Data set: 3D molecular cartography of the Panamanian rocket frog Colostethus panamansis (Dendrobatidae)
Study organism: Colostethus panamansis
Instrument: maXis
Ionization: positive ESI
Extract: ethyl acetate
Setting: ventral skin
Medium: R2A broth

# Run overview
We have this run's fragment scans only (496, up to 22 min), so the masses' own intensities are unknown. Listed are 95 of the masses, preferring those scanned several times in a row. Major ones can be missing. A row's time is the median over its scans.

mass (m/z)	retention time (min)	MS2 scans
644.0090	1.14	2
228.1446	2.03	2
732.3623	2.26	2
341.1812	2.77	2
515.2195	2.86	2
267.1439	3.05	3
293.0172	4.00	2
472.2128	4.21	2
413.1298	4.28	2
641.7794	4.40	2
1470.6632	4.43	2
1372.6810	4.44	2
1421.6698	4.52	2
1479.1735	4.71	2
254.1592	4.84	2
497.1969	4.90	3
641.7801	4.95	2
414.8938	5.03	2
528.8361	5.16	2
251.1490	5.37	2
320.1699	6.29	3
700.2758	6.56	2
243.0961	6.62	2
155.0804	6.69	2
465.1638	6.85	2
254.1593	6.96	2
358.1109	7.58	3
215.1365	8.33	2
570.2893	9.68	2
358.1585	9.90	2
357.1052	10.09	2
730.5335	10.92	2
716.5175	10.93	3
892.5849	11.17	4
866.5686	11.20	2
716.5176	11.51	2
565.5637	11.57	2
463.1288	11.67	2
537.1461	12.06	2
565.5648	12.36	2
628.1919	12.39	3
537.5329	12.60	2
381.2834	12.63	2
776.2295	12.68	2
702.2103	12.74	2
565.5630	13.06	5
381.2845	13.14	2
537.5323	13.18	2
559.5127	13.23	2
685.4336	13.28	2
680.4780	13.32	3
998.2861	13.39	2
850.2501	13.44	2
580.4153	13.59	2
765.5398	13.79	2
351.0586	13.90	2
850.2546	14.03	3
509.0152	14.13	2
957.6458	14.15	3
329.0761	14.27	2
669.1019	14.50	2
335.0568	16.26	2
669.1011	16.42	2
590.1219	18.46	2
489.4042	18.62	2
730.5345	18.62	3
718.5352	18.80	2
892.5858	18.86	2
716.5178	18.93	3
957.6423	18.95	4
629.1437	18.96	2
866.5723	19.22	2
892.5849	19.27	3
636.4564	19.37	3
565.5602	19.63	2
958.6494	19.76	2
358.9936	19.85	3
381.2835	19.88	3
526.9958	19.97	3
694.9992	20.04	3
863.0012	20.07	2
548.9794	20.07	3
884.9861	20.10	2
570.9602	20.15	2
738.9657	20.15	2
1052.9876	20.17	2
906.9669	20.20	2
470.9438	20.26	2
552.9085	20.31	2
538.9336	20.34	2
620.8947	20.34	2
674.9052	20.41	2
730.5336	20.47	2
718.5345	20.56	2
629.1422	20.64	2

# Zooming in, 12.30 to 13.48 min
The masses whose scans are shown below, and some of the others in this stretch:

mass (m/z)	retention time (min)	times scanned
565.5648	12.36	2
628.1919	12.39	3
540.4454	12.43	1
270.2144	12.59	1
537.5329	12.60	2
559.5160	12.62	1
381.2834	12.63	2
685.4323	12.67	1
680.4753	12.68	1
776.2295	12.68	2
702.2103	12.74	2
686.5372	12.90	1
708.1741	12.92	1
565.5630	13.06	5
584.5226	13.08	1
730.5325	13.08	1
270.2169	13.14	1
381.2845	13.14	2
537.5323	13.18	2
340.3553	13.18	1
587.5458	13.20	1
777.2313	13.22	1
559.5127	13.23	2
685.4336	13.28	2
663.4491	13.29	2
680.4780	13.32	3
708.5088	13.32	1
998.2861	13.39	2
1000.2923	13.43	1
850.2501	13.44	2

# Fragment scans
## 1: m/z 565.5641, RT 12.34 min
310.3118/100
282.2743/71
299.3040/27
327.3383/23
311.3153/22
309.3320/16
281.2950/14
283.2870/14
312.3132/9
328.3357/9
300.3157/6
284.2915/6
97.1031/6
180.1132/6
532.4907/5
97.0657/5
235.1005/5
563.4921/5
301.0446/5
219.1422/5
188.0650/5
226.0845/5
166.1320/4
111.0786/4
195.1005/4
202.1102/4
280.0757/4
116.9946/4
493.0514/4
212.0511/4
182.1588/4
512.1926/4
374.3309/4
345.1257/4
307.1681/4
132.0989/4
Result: C36H73N2O2+; most likely C36H72N2O2 as [M+H]+. No structure assigned.
Structure candidates for C36H72N2O2 [M+H]+, most likely first: N-[2-(hexadecanoylamino)ethyl]octadecanamide, CCCCCCCCCCCCCCCCCC(=O)NCCNC(=O)CCCCCCCCCCCCCCC (0.54); other (0.46)
Peak assignments: 97.0657 = C6H9O+; 111.0786 = C7H11O+; 281.2950 = C18H37N2+; 299.3040 = C18H39N2O+; 310.3118 = C20H40NO+; 327.3383 = C20H43N2O+

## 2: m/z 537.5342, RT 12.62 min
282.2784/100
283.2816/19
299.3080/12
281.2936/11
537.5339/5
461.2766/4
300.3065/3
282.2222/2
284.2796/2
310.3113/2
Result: Tentatively N-[2-(hexadecanoylamino)ethyl]hexadecanamide, CCCCCCCCCCCCCCCC(=O)NCCNC(=O)CCCCCCCCCCCCCCC or a related isomer (C34H68N2O2, [M+H]+). Likely class: Fatty Acyls.
Peak assignments: 281.2936 = C18H37N2+; 282.2784 = C18H36NO+; 299.3080 = C18H39N2O+; 537.5339 = C34H69N2O2+ precursor

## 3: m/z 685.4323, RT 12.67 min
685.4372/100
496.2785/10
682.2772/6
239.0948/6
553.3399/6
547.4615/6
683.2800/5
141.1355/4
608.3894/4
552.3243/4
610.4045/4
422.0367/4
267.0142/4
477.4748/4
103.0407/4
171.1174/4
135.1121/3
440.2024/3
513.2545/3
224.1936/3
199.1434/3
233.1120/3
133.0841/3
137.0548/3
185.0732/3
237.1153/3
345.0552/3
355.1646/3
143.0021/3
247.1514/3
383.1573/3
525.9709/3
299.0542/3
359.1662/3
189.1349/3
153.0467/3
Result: Tentative composition C42H63NaO4P+. Another ion of the same compound would help confirm this.

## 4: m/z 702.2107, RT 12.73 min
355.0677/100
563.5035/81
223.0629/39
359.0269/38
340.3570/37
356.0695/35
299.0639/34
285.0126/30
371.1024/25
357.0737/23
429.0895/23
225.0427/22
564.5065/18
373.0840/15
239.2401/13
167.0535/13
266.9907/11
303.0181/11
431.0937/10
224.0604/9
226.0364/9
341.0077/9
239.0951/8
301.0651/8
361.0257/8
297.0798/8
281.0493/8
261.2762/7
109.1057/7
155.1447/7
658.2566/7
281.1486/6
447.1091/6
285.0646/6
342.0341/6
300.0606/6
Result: Likely siloxane background ion. This scan alone may not settle the call.

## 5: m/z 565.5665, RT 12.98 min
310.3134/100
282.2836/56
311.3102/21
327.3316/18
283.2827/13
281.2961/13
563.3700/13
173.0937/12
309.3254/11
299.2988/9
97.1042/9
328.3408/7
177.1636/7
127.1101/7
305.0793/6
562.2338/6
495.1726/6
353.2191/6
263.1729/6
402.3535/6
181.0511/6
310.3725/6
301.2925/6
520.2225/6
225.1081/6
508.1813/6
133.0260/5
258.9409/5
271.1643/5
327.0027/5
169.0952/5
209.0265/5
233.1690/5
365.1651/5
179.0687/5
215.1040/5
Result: The ion is C36H73N2O2+. This scan alone may not settle the call. Much of the strong signal is not assigned to this ion.

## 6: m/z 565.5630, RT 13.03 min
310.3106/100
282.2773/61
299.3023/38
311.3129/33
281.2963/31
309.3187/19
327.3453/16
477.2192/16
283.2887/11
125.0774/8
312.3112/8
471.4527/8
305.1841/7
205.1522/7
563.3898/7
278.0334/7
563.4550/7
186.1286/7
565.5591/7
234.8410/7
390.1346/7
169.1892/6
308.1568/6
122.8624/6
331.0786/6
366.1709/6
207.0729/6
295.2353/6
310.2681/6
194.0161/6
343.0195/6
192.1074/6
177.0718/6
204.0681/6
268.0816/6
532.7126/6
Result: Tentatively N-[2-(hexadecanoylamino)ethyl]octadecanamide, CCCCCCCCCCCCCCCCCC(=O)NCCNC(=O)CCCCCCCCCCCCCCC or a related isomer (C36H72N2O2, [M+H]+). This scan alone may not settle the call.
Peak assignments: 281.2963 = C18H37N2+; 282.2773 = C18H36NO+; 299.3023 = C18H39N2O+; 309.3187 = C21H41O+; 310.3106 = C20H40NO+

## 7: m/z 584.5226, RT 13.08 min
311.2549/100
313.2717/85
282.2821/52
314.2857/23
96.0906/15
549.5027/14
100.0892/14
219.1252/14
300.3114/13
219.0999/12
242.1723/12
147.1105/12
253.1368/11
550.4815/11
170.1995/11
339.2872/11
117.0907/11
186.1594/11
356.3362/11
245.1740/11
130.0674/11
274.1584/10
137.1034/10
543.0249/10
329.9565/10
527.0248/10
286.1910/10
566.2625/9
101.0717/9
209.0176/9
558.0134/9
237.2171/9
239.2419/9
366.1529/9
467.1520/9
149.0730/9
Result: Tentative composition C35H70NO5+. Likely class: Glycerolipids.
Peak assignments: 117.0907 = C6H13O2+; 242.1723 = C13H24NO3+; 245.1740 = C13H25O4+; 282.2821 = C18H36NO+; 311.2549 = C19H35O3+; 313.2717 = C19H37O3+; 314.2857 = C22H36N+; 339.2872 = C21H39O3+; 550.4815 = C34H64NO4+

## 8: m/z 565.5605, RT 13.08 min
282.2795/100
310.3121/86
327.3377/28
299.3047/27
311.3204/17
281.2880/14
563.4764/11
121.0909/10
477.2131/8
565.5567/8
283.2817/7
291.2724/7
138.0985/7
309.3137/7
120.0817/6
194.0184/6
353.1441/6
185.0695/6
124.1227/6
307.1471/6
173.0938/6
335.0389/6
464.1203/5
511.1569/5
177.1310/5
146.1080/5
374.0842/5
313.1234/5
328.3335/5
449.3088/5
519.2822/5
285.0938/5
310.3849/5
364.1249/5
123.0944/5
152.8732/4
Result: Tentatively N-[2-(hexadecanoylamino)ethyl]octadecanamide, CCCCCCCCCCCCCCCCCC(=O)NCCNC(=O)CCCCCCCCCCCCCCC or a related isomer (C36H72N2O2, [M+H]+). This scan alone may not settle the call.
Peak assignments: 120.0817 = C8H10N+; 282.2795 = C18H36NO+; 299.3047 = C18H39N2O+; 309.3137 = C21H41O+; 310.3121 = C20H40NO+; 327.3377 = C20H43N2O+

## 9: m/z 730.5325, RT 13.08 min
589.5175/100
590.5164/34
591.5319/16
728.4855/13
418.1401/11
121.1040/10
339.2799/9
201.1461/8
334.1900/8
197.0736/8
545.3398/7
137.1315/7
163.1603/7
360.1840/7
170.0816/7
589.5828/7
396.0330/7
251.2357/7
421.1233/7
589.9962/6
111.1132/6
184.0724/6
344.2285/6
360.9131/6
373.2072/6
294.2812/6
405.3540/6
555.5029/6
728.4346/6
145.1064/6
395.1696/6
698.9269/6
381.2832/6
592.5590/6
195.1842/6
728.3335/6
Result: Tentative composition C40H77NO8P+. Likely class: Glycerophospholipids.
Peak assignments: 137.1315 = C10H17+; 170.0816 = C8H12NO3+; 184.0724 = C5H15NO4P+; 251.2357 = C17H31O+; 294.2812 = C19H36NO+; 589.5175 = C38H69O4+; 590.5164 = C37H68NO4+

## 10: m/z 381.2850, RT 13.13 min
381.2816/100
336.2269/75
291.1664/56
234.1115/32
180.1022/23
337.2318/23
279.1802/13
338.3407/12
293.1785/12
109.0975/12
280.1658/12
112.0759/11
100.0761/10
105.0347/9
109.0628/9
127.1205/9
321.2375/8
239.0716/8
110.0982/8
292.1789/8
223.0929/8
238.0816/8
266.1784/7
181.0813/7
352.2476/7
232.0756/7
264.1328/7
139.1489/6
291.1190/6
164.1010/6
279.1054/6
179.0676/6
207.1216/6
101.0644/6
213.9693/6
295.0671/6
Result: C20H37N4O3+; most likely C20H36N4O3 as [M+H]+. No structure assigned. This scan alone may not settle the call.
Peak assignments: 100.0761 = C5H10NO+; 105.0347 = C7H5O+; 110.0982 = C7H12N+; 112.0759 = C6H10NO+; 139.1489 = C10H19+; 180.1022 = C10H14NO2+; 207.1216 = C10H15N4O+; 279.1802 = C14H23N4O2+; 280.1658 = C14H22N3O3+; 336.2269 = C18H30N3O3+ loss of C2H7N; 381.2816 = C20H37N4O3+ precursor

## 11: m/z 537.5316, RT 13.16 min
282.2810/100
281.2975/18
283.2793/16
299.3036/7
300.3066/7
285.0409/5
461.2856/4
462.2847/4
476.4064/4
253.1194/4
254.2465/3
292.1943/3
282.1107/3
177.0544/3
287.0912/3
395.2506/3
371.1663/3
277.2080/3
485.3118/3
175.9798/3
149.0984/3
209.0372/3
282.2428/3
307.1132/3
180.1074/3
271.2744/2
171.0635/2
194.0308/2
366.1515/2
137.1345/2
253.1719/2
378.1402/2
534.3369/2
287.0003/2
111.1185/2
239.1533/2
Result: Tentatively N-[2-(hexadecanoylamino)ethyl]hexadecanamide, CCCCCCCCCCCCCCCC(=O)NCCNC(=O)CCCCCCCCCCCCCCC or a related isomer (C34H68N2O2, [M+H]+). This scan alone may not settle the call.
Peak assignments: 281.2975 = C18H37N2+; 282.2810 = C18H36NO+; 299.3036 = C18H39N2O+

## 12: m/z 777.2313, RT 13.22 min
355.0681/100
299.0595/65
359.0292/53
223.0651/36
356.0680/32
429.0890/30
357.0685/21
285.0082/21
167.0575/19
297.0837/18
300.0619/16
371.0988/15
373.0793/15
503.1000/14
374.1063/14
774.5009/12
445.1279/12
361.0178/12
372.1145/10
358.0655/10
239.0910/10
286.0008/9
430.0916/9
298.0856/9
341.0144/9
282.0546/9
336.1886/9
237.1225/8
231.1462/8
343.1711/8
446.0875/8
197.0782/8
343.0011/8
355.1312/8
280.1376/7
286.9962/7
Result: Likely siloxane background ion.

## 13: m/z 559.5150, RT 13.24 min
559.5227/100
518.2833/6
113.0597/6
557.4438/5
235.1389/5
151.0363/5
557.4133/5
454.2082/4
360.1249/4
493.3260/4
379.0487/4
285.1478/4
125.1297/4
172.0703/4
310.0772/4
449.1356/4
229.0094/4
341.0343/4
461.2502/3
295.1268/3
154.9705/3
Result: Comes out with scan 11, and together they fit one molecule, C34H68N2O2, as [M+H]+ there and [M+Na]+ here. The ion is then C34H68N2NaO2+.

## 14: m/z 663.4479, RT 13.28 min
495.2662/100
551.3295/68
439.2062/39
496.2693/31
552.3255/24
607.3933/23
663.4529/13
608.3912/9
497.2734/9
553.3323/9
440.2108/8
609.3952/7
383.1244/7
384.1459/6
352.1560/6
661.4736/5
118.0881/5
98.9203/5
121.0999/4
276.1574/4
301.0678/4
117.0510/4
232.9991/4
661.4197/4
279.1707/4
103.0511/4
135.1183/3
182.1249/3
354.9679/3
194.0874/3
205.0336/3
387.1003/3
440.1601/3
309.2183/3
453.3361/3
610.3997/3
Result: Level 3: C42H63O4P | [M+H]+ | Tris(2,4-di-tert-butylphenyl)phosphate or isomer | CC(C)(C)c1ccc(OP(=O)(Oc2ccc(C(C)(C)C)cc2C(C)(C)C)Oc2ccc(C(C)(C)C)cc2C(C)(C)C)c(C(C)(C)C)c1. Compound class: Organic acids and derivatives > Organic phosphoric acids and derivatives.
Peak assignments: 439.2062 = C26H32O4P+; 495.2662 = C30H40O4P+; 551.3295 = C34H48O4P+; 607.3933 = C38H56O4P+ loss of C4H8; 663.4529 = C42H64O4P+ precursor

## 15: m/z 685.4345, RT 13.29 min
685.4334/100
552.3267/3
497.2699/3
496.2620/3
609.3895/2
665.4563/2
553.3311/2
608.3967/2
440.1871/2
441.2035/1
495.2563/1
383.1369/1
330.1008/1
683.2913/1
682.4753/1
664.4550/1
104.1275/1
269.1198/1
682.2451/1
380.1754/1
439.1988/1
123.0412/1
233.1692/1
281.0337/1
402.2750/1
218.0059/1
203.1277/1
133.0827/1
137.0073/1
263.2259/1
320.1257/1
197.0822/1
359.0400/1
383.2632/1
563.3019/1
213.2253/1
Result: Comes out with scan 14, and together they fit one molecule, C42H63O4P, as [M+H]+ there and [M+Na]+ here. That would make the ion C42H63NaO4P+.

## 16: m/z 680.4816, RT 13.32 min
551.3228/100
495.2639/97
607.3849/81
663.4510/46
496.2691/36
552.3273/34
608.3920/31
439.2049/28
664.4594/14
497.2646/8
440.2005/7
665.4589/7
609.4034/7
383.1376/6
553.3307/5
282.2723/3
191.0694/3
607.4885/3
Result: Appears at about the same time as scan 14, and together they fit one molecule, C42H63O4P, as [M+H]+ there and [M+NH4]+ here. The ion is then C42H67NO4P+.
Peak assignments: 383.1376 = C22H24O4P+; 439.2049 = C26H32O4P+; 440.2005 = C25H31NO4P+; 495.2639 = C30H40O4P+; 551.3228 = C34H48O4P+; 607.3849 = C38H56O4P+ loss of C4H11N; 608.3920 = C37H55NO4P+ loss of C5H12; 609.4034 = C38H58O4P+ loss of C4H9N; 663.4510 = C42H64O4P+ loss of NH3

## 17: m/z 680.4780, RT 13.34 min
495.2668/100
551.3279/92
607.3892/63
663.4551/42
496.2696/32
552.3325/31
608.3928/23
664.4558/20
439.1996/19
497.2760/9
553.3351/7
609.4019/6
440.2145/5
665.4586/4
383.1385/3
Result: Appears at about the same time as scan 14, and the two masses fit one molecule, C42H63O4P, as [M+H]+ there and [M+NH4]+ here. So this ion is probably C42H67NO4P+.
Peak assignments: 439.1996 = C26H32O4P+; 495.2668 = C30H40O4P+; 497.2760 = C30H42O4P+; 551.3279 = C34H48O4P+; 607.3892 = C38H56O4P+ loss of C4H11N; 609.4019 = C38H58O4P+ loss of C4H9N; 663.4551 = C42H64O4P+ loss of NH3

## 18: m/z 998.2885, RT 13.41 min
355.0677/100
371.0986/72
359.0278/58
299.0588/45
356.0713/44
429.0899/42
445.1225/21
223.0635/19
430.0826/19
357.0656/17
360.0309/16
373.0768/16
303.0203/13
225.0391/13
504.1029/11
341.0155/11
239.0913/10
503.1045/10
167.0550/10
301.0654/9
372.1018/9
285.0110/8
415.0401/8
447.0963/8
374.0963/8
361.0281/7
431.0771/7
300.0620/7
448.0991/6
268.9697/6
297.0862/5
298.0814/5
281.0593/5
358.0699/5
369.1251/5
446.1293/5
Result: Likely siloxane background ion.

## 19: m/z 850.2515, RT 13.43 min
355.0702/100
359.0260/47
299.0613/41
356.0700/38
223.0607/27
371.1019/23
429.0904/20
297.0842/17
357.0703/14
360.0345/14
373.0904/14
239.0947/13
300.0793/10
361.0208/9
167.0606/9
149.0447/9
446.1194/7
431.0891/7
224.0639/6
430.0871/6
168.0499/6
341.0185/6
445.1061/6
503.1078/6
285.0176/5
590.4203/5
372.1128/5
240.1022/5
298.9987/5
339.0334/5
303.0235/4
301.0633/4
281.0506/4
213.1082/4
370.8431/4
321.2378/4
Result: Likely siloxane background ion.

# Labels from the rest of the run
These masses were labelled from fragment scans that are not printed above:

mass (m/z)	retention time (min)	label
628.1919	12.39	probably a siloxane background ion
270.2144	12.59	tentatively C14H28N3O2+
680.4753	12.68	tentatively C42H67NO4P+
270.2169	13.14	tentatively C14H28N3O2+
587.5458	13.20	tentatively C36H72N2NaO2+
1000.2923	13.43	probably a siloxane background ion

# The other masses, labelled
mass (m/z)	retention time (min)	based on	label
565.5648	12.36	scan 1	probably C36H72N2O2 [M+H]+
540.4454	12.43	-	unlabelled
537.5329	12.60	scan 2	tentatively N-[2-(hexadecanoylamino)ethyl]hexadecanamide or an isomer, C34H68N2O2 [M+H]+, usually a lab contaminant
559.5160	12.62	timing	probably [M+Na]+ of the molecule that gives 537.5329 (tentatively N-[2-(hexadecanoylamino)ethyl]hexadecanamide or an isomer), usually a lab contaminant
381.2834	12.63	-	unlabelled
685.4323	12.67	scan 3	tentatively C42H63NaO4P+
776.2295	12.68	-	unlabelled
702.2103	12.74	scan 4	probably a siloxane background ion
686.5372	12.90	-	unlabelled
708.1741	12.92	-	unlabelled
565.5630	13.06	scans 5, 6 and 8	tentatively N-[2-(hexadecanoylamino)ethyl]octadecanamide or an isomer, C36H72N2O2 [M+H]+, usually a lab contaminant
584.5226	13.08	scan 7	tentatively C35H70NO5+
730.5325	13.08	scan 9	tentatively C40H77NO8P+
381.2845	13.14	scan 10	probably C20H36N4O3 [M+H]+
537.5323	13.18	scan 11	tentatively N-[2-(hexadecanoylamino)ethyl]hexadecanamide or an isomer, C34H68N2O2 [M+H]+, usually a lab contaminant
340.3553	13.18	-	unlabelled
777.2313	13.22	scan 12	probably a siloxane background ion
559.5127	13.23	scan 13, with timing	probably [M+Na]+ of the molecule that gives 537.5323 (tentatively N-[2-(hexadecanoylamino)ethyl]hexadecanamide or an isomer), usually a lab contaminant
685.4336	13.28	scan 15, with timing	probably [M+Na]+ of the molecule that gives 663.4491 (tentatively Tris(2,4-di-tert-butylphenyl)phosphate or an isomer), usually a lab contaminant
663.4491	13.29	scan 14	tentatively Tris(2,4-di-tert-butylphenyl)phosphate or an isomer, C42H63O4P [M+H]+, usually a lab contaminant
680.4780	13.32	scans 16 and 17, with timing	probably [M+NH4]+ of the molecule that gives 663.4491 (tentatively Tris(2,4-di-tert-butylphenyl)phosphate or an isomer), usually a lab contaminant
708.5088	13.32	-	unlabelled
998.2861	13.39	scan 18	probably a siloxane background ion
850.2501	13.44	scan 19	probably a siloxane background ion

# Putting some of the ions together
- At 12.60 min, 2 masses probably come from one molecule, tentatively N-[2-(hexadecanoylamino)ethyl]hexadecanamide or an isomer (C34H68N2O2), usually a lab contaminant: 537.5329 [M+H]+ and 559.5160 [M+Na]+.
- At 13.18 min, 2 masses probably come from one molecule, tentatively N-[2-(hexadecanoylamino)ethyl]hexadecanamide or an isomer (C34H68N2O2), usually a lab contaminant: 537.5323 [M+H]+ and 559.5127 [M+Na]+.
- At 13.29 min, 3 masses probably come from one molecule, tentatively Tris(2,4-di-tert-butylphenyl)phosphate or an isomer (C42H63O4P), usually a lab contaminant: 663.4491 [M+H]+, 685.4336 [M+Na]+ and 680.4780 [M+NH4]+.